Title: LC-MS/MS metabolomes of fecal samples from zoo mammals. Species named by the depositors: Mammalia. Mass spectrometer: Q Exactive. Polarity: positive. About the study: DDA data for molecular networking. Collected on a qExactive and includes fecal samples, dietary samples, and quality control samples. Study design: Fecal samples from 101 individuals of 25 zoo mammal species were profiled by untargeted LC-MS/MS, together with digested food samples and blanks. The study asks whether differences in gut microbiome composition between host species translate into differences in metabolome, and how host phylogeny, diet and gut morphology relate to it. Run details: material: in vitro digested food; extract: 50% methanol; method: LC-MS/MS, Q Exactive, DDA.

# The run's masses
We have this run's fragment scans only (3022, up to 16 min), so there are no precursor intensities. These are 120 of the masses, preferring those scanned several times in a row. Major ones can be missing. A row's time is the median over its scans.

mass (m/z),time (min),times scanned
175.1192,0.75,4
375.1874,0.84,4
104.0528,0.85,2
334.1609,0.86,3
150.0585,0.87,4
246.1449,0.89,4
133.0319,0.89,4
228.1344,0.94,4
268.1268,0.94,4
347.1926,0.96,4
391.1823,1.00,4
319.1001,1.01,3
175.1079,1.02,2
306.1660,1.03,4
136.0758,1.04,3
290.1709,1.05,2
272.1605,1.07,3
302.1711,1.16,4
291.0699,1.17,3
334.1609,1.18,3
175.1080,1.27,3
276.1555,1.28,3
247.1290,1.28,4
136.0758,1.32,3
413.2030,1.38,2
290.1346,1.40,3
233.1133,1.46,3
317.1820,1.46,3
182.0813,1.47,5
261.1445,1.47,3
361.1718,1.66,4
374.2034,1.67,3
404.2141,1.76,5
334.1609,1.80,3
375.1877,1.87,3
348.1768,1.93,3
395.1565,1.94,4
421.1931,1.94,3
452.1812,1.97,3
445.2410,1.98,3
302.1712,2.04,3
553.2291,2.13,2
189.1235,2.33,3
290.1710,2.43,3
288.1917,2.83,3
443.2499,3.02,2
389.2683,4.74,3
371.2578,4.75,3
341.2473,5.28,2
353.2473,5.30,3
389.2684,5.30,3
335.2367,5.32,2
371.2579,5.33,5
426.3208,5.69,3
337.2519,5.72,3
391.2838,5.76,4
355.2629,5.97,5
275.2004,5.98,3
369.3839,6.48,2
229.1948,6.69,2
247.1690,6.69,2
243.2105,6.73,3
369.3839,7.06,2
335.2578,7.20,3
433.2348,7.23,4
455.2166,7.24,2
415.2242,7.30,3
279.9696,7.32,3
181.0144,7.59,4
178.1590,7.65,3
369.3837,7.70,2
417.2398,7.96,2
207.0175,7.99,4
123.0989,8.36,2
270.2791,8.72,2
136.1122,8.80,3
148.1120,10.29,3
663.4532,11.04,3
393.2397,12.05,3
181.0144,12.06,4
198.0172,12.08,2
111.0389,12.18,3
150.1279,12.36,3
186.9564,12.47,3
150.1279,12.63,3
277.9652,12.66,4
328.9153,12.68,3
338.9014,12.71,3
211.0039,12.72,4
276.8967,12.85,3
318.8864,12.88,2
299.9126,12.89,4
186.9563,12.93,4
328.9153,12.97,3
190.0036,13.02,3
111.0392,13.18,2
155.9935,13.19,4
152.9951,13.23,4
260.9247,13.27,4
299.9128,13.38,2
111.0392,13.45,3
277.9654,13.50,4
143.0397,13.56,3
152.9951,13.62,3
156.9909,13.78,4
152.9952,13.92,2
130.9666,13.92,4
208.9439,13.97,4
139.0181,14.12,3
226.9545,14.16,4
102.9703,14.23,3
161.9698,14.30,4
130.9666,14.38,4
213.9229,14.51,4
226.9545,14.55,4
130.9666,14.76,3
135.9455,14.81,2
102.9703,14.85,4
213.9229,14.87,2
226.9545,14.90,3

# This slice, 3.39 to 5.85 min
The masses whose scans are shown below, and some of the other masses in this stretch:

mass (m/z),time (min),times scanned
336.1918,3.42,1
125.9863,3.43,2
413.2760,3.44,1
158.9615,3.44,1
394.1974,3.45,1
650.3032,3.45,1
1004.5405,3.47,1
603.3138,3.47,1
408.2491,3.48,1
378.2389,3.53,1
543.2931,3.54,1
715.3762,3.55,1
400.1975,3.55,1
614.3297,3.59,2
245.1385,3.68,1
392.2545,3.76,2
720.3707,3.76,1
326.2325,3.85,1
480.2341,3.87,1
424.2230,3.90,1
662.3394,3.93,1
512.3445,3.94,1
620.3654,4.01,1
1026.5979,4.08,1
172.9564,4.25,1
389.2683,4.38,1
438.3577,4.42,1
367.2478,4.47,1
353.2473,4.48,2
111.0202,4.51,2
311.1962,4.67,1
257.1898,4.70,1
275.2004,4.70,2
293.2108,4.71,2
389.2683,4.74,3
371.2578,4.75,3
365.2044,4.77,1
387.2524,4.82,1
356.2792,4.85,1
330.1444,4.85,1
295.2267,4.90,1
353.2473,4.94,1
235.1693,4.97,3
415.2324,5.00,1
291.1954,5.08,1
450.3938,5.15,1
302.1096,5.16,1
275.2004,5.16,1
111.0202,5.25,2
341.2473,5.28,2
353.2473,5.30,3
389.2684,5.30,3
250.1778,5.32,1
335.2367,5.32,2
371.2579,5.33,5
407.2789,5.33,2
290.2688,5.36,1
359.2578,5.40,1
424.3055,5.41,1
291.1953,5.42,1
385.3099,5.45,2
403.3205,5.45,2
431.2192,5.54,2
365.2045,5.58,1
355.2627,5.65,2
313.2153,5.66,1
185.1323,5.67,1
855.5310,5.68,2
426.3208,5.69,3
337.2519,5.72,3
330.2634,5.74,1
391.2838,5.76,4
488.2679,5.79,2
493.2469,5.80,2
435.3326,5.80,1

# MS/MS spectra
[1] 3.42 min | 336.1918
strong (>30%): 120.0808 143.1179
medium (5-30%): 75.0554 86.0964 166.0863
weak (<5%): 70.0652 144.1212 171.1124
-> Ion C17H26N3O4+, likely [M+H]+ of C17H25N3O4; structure open.
Possible structures for C17H25N3O4 [M+H]+ (probability):
Gly-Ile-Phe, CCC(C)C(NC(=O)CN)C(=O)NC(Cc1ccccc1)C(=O)O, p=22%
Gly-Leu-Phe, CC(C)CC(NC(=O)CN)C(=O)NC(Cc1ccccc1)C(=O)O, p=19%
none of these, p=59%
Peak assignments:
166.0863 = C9H12NO2+
143.1179 = C7H15N2O+
120.0808 = C8H10N+
86.0964 = C5H12N+
75.0554 = C2H7N2O+

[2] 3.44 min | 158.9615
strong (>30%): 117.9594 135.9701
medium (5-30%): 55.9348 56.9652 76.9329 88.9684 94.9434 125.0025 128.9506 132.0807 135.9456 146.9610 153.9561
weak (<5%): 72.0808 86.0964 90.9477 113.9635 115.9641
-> Reads as salt cluster ion.

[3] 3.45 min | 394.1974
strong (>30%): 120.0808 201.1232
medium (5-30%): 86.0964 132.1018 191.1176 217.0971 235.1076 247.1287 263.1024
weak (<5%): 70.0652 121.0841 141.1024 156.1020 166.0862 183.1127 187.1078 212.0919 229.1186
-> Ion C19H28N3O6+, likely [M+H]+ of C19H27N3O6; structure open. Class: Polypeptides.
Possible structures for C19H27N3O6 [M+H]+ (probability):
Phe-Asp-Ile, CCC(C)C(NC(=O)C(CC(=O)O)NC(=O)C(N)Cc1ccccc1)C(=O)O, p=19%
Phe-Asp-Leu, CC(C)CC(NC(=O)C(CC(=O)O)NC(=O)C(N)Cc1ccccc1)C(=O)O, p=13%
none of these, p=68%
Peak assignments:
263.1024 = C13H15N2O4+
247.1287 = C10H19N2O5+
235.1076 = C12H15N2O3+
217.0971 = C12H13N2O2+
201.1232 = C9H17N2O3+
191.1176 = C11H15N2O+
166.0862 = C9H12NO2+
132.1018 = C6H14NO2+
120.0808 = C8H10N+
86.0964 = C5H12N+
70.0652 = C4H8N+

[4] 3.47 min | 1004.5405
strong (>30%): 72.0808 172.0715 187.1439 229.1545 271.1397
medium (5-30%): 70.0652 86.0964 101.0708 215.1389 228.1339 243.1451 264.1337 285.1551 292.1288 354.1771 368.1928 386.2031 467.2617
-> Ion formula probably C46H74N11O14+. Class: Polypeptides.
Peak assignments:
354.1771 = C15H24N5O5+
292.1288 = C14H18N3O4+
271.1397 = C11H19N4O4+
264.1337 = C13H18N3O3+
243.1451 = C10H19N4O3+
229.1545 = C11H21N2O3+
228.1339 = C10H18N3O3+
215.1389 = C10H19N2O3+
187.1439 = C9H19N2O2+
172.0715 = C6H10N3O3+
101.0708 = C4H9N2O+
86.0964 = C5H12N+
72.0808 = C4H10N+
70.0652 = C4H8N+

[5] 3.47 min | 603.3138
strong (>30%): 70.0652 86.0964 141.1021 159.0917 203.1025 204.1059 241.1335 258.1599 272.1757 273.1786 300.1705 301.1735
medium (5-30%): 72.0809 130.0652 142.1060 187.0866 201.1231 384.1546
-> Ion C29H43N6O8+, likely [M+H]+ of C29H42N6O8; structure open. This scan alone may not settle the call.
Peak assignments:
384.1546 = C20H22N3O5+
301.1735 = C12H23N5O4+•
300.1705 = C17H22N3O2+
272.1757 = C16H22N3O+
258.1599 = C15H20N3O+
241.1335 = C15H17N2O+
203.1025 = C8H15N2O4+
201.1231 = C9H17N2O3+
187.0866 = C11H11N2O+
159.0917 = C10H11N2+
141.1021 = C7H13N2O+
130.0652 = C9H8N+
86.0964 = C5H12N+
72.0809 = C4H10N+
70.0652 = C4H8N+

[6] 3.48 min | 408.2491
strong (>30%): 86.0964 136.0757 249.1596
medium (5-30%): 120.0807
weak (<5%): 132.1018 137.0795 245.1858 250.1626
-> Tentatively Tyr-Leu-Ile, CCC(C)C(NC(=O)C(CC(C)C)NC(=O)C(N)Cc1ccc(O)cc1)C(=O)O or a related isomer (C21H33N3O5, [M+H]+).
Possible structures for C21H33N3O5 [M+H]+ (probability):
Tyr-Leu-Leu, CC(C)CC(NC(=O)C(CC(C)C)NC(=O)C(N)Cc1ccc(O)cc1)C(=O)O, p=4%
Tyr-Leu-Ile, CCC(C)C(NC(=O)C(CC(C)C)NC(=O)C(N)Cc1ccc(O)cc1)C(=O)O, p=4%
Neurotensin 11-13, CCC(C)C(NC(=O)C(N)Cc1ccc(O)cc1)C(=O)NC(CC(C)C)C(=O)O, p=3%
Leu-Tyr-Ile, CCC(C)C(NC(=O)C(Cc1ccc(O)cc1)NC(=O)C(N)CC(C)C)C(=O)O, p=3%
none of these, p=86%
Peak assignments:
249.1596 = C14H21N2O2+
245.1858 = C12H25N2O3+
136.0757 = C8H10NO+
120.0807 = C8H10N+
86.0964 = C5H12N+

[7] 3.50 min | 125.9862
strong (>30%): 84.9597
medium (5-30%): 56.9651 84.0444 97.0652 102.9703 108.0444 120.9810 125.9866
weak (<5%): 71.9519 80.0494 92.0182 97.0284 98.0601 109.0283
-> Probably not a sample metabolite as such: calcium adduct ion, CaC3H4NO2+.

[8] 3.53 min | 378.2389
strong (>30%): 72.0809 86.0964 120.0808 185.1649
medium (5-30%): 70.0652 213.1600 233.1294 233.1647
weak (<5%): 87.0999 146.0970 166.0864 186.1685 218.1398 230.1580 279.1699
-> Ion C20H32N3O4+, likely [M+H]+ of C20H31N3O4; structure open. Class: Polypeptides.
Possible structures for C20H31N3O4 [M+H]+ (probability):
Val-Leu-Phe, CC(C)CC(NC(=O)C(N)C(C)C)C(=O)NC(Cc1ccccc1)C(=O)O, p=19%
Val-Ile-Phe, CCC(C)C(NC(=O)C(N)C(C)C)C(=O)NC(Cc1ccccc1)C(=O)O, p=8%
none of these, p=73%
Peak assignments:
233.1647 = C14H21N2O+
213.1600 = C11H21N2O2+
185.1649 = C10H21N2O+
166.0864 = C9H12NO2+
120.0808 = C8H10N+
86.0964 = C5H12N+
72.0809 = C4H10N+
70.0652 = C4H8N+

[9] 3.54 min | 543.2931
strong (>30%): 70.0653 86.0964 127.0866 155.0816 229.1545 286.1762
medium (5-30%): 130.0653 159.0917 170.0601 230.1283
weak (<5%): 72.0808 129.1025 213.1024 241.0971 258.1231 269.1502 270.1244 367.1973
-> Ion C27H39N6O6+, likely [M+H]+ of C27H38N6O6; structure open. Class: Polypeptides. This scan alone may not settle the call.
Peak assignments:
367.1973 = C17H27N4O5+
286.1762 = C13H24N3O4+
270.1244 = C15H16N3O2+
258.1231 = C14H16N3O2+
230.1283 = C13H16N3O+
229.1545 = C11H21N2O3+
213.1024 = C13H13N2O+
170.0601 = C11H8NO+
159.0917 = C10H11N2+
155.0816 = C7H11N2O2+
130.0653 = C9H8N+
129.1025 = C6H13N2O+
127.0866 = C6H11N2O+
86.0964 = C5H12N+
72.0808 = C4H10N+
70.0653 = C4H8N+

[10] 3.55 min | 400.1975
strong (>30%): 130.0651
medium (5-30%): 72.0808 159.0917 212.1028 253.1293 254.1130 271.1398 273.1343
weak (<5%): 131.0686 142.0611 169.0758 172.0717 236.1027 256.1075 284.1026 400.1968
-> Low-mass fragments fit 159.0917 C10H11N2+, 130.0651 C9H8N+, 72.0808 C4H10N+. Often a marker: 130.0651 (indole methylene); isomers are possible. Candidate ion formulas, none certain: C20H26N5O4+ 0.50.

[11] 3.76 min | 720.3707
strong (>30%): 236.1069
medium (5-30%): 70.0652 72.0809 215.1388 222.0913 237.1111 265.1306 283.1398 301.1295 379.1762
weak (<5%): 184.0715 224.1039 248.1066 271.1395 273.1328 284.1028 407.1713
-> Low-mass fragments fit 72.0809 C4H10N+, 70.0652 C4H8N+.

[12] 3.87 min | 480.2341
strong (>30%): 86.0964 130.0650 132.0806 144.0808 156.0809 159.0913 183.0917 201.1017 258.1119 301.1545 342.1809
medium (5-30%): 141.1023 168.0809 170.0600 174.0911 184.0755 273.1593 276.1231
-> Ion C23H34N3O8+, likely [M+H]+ of C23H33N3O8; structure open. Class: Carboxylic acids and derivatives.
Peak assignments:
342.1809 = C19H24N3O3+
301.1545 = C17H21N2O3+
276.1231 = C15H18NO4+
273.1593 = C16H21N2O2+
258.1119 = C15H16NO3+
201.1017 = C12H13N2O+
184.0755 = C12H10NO+
183.0917 = C12H11N2+
174.0911 = C11H12NO+
170.0600 = C11H8NO+
168.0809 = C12H10N+
159.0913 = C10H11N2+
156.0809 = C11H10N+
144.0808 = C10H10N+
141.1023 = C7H13N2O+
132.0806 = C9H10N+
130.0650 = C9H8N+
86.0964 = C5H12N+

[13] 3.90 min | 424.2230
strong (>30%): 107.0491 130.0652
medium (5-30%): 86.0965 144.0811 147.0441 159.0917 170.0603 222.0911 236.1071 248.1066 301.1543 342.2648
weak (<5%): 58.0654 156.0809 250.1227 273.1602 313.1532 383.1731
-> Ion C24H30N3O4+, likely [M+H]+ of C24H29N3O4; structure open.
Peak assignments:
301.1543 = C17H21N2O3+
273.1602 = C16H21N2O2+
250.1227 = C17H16NO+
248.1066 = C17H14NO+
236.1071 = C16H14NO+
222.0911 = C15H12NO+
170.0603 = C11H8NO+
159.0917 = C10H11N2+
147.0441 = C9H7O2+
144.0811 = C10H10N+
130.0652 = C9H8N+
107.0491 = C7H7O+
86.0965 = C5H12N+

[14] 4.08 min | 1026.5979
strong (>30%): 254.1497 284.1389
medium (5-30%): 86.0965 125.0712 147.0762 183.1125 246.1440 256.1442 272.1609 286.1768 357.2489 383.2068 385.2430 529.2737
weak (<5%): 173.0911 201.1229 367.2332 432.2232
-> Low-mass fragments fit 147.0762 C5H11N2O3+, 125.0712 C6H9N2O+, 86.0965 C5H12N+.

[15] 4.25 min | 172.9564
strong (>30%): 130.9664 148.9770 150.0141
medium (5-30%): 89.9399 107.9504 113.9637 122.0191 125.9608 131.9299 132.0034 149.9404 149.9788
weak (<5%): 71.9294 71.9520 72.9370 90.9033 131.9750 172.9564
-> Reads as inorganic or metal-containing ion.

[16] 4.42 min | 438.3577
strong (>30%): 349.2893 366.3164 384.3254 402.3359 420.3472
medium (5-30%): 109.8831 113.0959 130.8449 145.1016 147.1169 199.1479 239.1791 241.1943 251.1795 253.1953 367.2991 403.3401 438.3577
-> Ion C26H48NO4+, likely [M+H]+ of C26H47NO4; structure open. Class: Steroids and steroid derivatives.
Possible structures for C26H47NO4 [M+H]+ (probability):
CC(CCC(O)CCN)C1CCC2C3C(O)CC4CC(O)CCC4(C)C3CC(O)C12C (in silico), p=7%
CC(N)C(O)CCC(C)C1CCC2C3C(O)CC4CC(O)CCC4(C)C3CC(O)C12C (in silico), p=5%
none of these, p=88%
Peak assignments:
438.3577 = precursor
420.3472 = C26H46NO3+
402.3359 = C26H44NO2+
384.3254 = C26H42NO+
367.2991 = C26H39O+
366.3164 = C26H40N+
349.2893 = C26H37+
239.1791 = C18H23+
199.1479 = C15H19+
147.1169 = C11H15+
145.1016 = C11H13+
113.0959 = C7H13O+

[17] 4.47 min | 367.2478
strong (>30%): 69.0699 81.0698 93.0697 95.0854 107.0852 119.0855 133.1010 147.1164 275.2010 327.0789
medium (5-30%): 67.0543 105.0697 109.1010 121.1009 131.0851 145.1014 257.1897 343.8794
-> The ion is C21H35O5+.
Peak assignments:
275.2010 = C18H27O2+
257.1897 = C18H25O+
147.1164 = C11H15+
145.1014 = C11H13+
133.1010 = C10H13+
131.0851 = C10H11+
121.1009 = C9H13+
119.0855 = C9H11+
109.1010 = C8H13+
107.0852 = C8H11+
105.0697 = C8H9+
95.0854 = C7H11+
93.0697 = C7H9+
81.0698 = C6H9+
69.0699 = C5H9+
67.0543 = C5H7+

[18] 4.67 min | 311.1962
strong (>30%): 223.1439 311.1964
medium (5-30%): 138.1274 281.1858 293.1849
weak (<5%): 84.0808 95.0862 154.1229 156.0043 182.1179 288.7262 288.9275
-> Ion C16H27N2O4+, likely [M+H]+ of C16H26N2O4; structure open.
Peak assignments:
311.1964 = precursor
293.1849 = C16H25N2O3+
281.1858 = C15H25N2O3+
223.1439 = C12H19N2O2+
182.1179 = C10H16NO2+
154.1229 = C9H16NO+
138.1274 = C9H16N+
95.0862 = C7H11+
84.0808 = C5H10N+

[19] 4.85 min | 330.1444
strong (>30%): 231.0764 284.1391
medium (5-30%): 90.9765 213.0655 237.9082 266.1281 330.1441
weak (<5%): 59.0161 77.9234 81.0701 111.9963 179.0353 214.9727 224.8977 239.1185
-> Ion C17H20N3O4+, likely [M+H]+ of C17H19N3O4; structure open.
Possible structures for C17H19N3O4 [M+H]+ (probability):
Cc1cc(=O)c(C(=O)NC(C(=O)O)C(C)C)nn1-c1ccccc1 (in silico), p=17%
none of these, p=83%
Peak assignments:
330.1441 = precursor
284.1391 = C16H18N3O2+
266.1281 = C16H16N3O+
231.0764 = C12H11N2O3+
213.0655 = C12H9N2O2+

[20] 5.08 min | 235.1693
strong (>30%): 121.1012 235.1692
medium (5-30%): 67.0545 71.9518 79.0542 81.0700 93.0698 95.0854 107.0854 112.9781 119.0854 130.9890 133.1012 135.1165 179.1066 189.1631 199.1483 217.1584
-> Ion C15H23O2+, likely [M+H]+ of C15H22O2; structure open.
Peak assignments:
235.1692 = precursor
217.1584 = C15H21O+
199.1483 = C15H19+
189.1631 = C14H21+
179.1066 = C11H15O2+
135.1165 = C10H15+
133.1012 = C10H13+
121.1012 = C9H13+
119.0854 = C9H11+
107.0854 = C8H11+
95.0854 = C7H11+
93.0698 = C7H9+
81.0700 = C6H9+
79.0542 = C6H7+
67.0545 = C5H7+

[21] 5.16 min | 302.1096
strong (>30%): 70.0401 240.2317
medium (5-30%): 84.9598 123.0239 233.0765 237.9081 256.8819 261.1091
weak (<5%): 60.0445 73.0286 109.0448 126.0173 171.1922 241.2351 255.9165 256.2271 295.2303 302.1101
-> Tentatively flutriafol, OC(Cn1cncn1)(c1ccc(F)cc1)c1ccccc1F (C16H13F2N3O, [M+H]+). Class: Benzene and substituted derivatives.
Possible structures for C16H13F2N3O [M+H]+ (probability):
flutriafol, OC(Cn1cncn1)(c1ccc(F)cc1)c1ccccc1F, p=67%
1,1-bis(4-fluorophenyl)-2-(1,2,4-triazol-1-yl)ethanol, OC(Cn1cncn1)(c1ccc(F)cc1)c1ccc(F)cc1, p=7%
none of these, p=26%
Peak assignments:
302.1101 = precursor
233.0765 = C14H11F2O+
123.0239 = C7H4FO+

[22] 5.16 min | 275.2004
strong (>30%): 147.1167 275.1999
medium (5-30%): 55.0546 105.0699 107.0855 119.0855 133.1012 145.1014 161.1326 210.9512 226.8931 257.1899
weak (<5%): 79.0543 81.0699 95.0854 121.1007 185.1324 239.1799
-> The ion is C18H27O2+.
Peak assignments:
275.1999 = precursor
257.1899 = C18H25O+
239.1799 = C18H23+
185.1324 = C14H17+
161.1326 = C12H17+
147.1167 = C11H15+
145.1014 = C11H13+
133.1012 = C10H13+
121.1007 = C9H13+
119.0855 = C9H11+
107.0855 = C8H11+
105.0699 = C8H9+
95.0854 = C7H11+
81.0699 = C6H9+
79.0543 = C6H7+
55.0546 = C4H7+

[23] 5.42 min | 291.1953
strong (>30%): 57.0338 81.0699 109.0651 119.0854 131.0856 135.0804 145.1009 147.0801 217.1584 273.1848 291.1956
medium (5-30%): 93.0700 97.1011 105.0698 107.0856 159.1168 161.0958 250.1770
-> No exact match. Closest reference: FA 18:3;O2 ([M+H-H2O]+ 293.2111), shifted by -2.0157 (-H2). Ion formula C18H27O3+. The scaffold is a hypothesis.
Peak assignments:
291.1956 = precursor
273.1848 = C18H25O2+
161.0958 = C11H13O+
159.1168 = C12H15+
147.0801 = C10H11O+
145.1009 = C11H13+
135.0804 = C9H11O+
131.0856 = C10H11+
119.0854 = C9H11+
109.0651 = C7H9O+
107.0856 = C8H11+
105.0698 = C8H9+
97.1011 = C7H13+
93.0700 = C7H9+
81.0699 = C6H9+
57.0338 = C3H5O+

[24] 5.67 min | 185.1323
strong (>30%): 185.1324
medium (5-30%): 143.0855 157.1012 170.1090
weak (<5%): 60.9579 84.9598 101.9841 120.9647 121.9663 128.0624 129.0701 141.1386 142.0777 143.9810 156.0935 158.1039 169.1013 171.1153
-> The ion is C14H17+.
Peak assignments:
185.1324 = precursor
170.1090 = C13H14+•
169.1013 = C13H13+
157.1012 = C12H13+
156.0935 = C12H12+•
143.0855 = C11H11+
129.0701 = C10H9+

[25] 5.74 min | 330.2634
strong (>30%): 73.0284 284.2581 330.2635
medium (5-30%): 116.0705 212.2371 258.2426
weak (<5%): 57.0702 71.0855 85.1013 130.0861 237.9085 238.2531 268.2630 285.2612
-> The ion is C18H36NO4+. Class: Carboxylic acids and derivatives.
Peak assignments:
330.2635 = precursor
284.2581 = C17H34NO2+
258.2426 = C15H32NO2+
212.2371 = C14H30N+
116.0705 = C5H10NO2+
73.0284 = C3H5O2+

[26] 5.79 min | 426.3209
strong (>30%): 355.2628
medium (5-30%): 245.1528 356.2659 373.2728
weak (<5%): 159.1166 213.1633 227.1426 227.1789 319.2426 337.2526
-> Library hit: cholic acid; C24H40O5; [M+NH4]+; CC(CCC(=O)O)C1CCC2C3C(O)CC4CC(O)CCC4(C)C3CC(O)C12C. No standard was run, so an isomer is possible. Class: Lipids and lipid-like molecules / Steroids and steroid derivatives.
Peak assignments:
373.2728 = C24H37O3+
355.2628 = C24H35O2+
337.2526 = C24H33O+
227.1789 = C17H23+
227.1426 = C16H19O+
159.1166 = C12H15+

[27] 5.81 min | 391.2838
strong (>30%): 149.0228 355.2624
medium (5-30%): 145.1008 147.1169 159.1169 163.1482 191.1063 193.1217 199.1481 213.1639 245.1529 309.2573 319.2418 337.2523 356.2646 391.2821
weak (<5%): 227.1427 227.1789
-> The ion is C24H39O4+. Class: Steroids and steroid derivatives.
Peak assignments:
391.2821 = precursor
355.2624 = C24H35O2+
337.2523 = C24H33O+
319.2418 = C24H31+
309.2573 = C23H33+
245.1529 = C16H21O2+
227.1789 = C17H23+
213.1639 = C16H21+
199.1481 = C15H19+
193.1217 = C12H17O2+
191.1063 = C12H15O2+
163.1482 = C12H19+
159.1169 = C12H15+
149.0228 = C8H5O3+
147.1169 = C11H15+
145.1008 = C11H13+

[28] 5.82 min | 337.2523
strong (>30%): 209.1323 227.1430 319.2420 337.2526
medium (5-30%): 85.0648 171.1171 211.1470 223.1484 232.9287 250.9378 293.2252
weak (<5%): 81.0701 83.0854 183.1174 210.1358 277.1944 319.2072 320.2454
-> Ion formula probably C24H33O+. Possibly formed in the source.
Peak assignments:
337.2526 = precursor
319.2420 = C24H31+
277.1944 = C21H25+
227.1430 = C16H19O+
223.1484 = C17H19+
209.1323 = C16H17+
171.1171 = C13H15+
85.0648 = C5H9O+
83.0854 = C6H11+
81.0701 = C6H9+

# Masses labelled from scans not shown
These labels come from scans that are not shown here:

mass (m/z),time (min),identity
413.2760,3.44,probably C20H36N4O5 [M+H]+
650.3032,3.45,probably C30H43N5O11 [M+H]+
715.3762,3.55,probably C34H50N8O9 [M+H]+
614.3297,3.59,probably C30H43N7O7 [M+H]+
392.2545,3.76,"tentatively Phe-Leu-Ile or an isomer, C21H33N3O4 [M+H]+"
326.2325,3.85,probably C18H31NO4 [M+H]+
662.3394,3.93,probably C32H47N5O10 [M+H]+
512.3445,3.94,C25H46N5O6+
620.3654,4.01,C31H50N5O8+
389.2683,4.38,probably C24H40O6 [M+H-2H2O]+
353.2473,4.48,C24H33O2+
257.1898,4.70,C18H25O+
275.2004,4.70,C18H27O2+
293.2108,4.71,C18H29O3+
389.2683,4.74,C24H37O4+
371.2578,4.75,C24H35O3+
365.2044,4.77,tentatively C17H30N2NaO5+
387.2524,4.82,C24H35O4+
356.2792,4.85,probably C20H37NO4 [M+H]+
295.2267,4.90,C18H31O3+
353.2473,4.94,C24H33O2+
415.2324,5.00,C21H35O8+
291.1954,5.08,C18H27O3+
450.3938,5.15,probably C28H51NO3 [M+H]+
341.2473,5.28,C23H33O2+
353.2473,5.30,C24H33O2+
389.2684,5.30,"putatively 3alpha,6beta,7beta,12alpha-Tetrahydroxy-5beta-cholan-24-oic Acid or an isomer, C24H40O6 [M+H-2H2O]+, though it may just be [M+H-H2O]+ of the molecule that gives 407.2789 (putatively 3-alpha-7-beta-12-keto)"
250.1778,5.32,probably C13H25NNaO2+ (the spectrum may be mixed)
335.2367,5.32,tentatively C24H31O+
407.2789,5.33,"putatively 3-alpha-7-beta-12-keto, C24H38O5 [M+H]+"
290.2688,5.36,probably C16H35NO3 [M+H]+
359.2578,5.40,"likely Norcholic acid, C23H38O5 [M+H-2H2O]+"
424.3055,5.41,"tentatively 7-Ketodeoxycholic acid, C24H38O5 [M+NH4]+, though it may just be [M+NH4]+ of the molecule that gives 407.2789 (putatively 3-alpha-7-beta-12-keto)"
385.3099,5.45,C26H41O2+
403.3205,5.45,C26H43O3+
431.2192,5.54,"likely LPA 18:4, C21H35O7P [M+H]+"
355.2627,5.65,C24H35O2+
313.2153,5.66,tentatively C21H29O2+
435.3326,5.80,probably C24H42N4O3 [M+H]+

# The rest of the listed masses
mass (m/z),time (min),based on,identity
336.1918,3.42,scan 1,probably C17H25N3O4 [M+H]+
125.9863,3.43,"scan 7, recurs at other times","probably a calcium adduct ion (perhaps background, or a peak's tail)"
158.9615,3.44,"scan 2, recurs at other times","probably a salt cluster ion (perhaps background, or a peak's tail)"
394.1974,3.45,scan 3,probably C19H27N3O6 [M+H]+
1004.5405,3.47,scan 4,tentatively C46H74N11O14+
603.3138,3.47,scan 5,probably C29H42N6O8 [M+H]+
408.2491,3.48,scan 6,"tentatively Tyr-Leu-Ile or an isomer, C21H33N3O5 [M+H]+"
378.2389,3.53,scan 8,probably C20H31N3O4 [M+H]+
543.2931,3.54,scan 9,probably C27H38N6O6 [M+H]+
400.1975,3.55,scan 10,unlabelled
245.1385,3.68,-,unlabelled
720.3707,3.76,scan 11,unlabelled
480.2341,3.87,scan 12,probably C23H33N3O8 [M+H]+
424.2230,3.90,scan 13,probably C24H29N3O4 [M+H]+
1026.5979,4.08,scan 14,unlabelled
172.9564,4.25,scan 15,probably an inorganic or metal-containing ion
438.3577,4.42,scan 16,probably C26H47NO4 [M+H]+
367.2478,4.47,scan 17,C21H35O5+
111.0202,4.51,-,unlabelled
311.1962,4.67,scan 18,probably C16H26N2O4 [M+H]+
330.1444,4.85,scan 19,probably C17H19N3O4 [M+H]+
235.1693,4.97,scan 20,probably C15H22O2 [M+H]+
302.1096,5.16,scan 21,"tentatively flutriafol, C16H13F2N3O [M+H]+"
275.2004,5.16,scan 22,C18H27O2+
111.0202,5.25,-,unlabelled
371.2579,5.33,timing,probably [M+H-2H2O]+ of the molecule that gives 407.2789 (putatively 3-alpha-7-beta-12-keto)
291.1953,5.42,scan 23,C18H27O3+
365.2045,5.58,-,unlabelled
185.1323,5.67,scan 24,C14H17+
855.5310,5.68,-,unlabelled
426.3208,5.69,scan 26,"putatively cholic acid, C24H40O5 [M+NH4]+"
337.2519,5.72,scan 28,tentatively C24H33O+
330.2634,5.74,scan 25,C18H36NO4+
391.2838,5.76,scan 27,C24H39O4+
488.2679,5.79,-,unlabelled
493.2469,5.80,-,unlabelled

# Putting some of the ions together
- At 5.33 min, 2 masses probably come from one molecule, putatively 3-alpha-7-beta-12-keto (C24H38O5): 407.2789 [M+H]+ and 371.2579 [M+H-2H2O]+.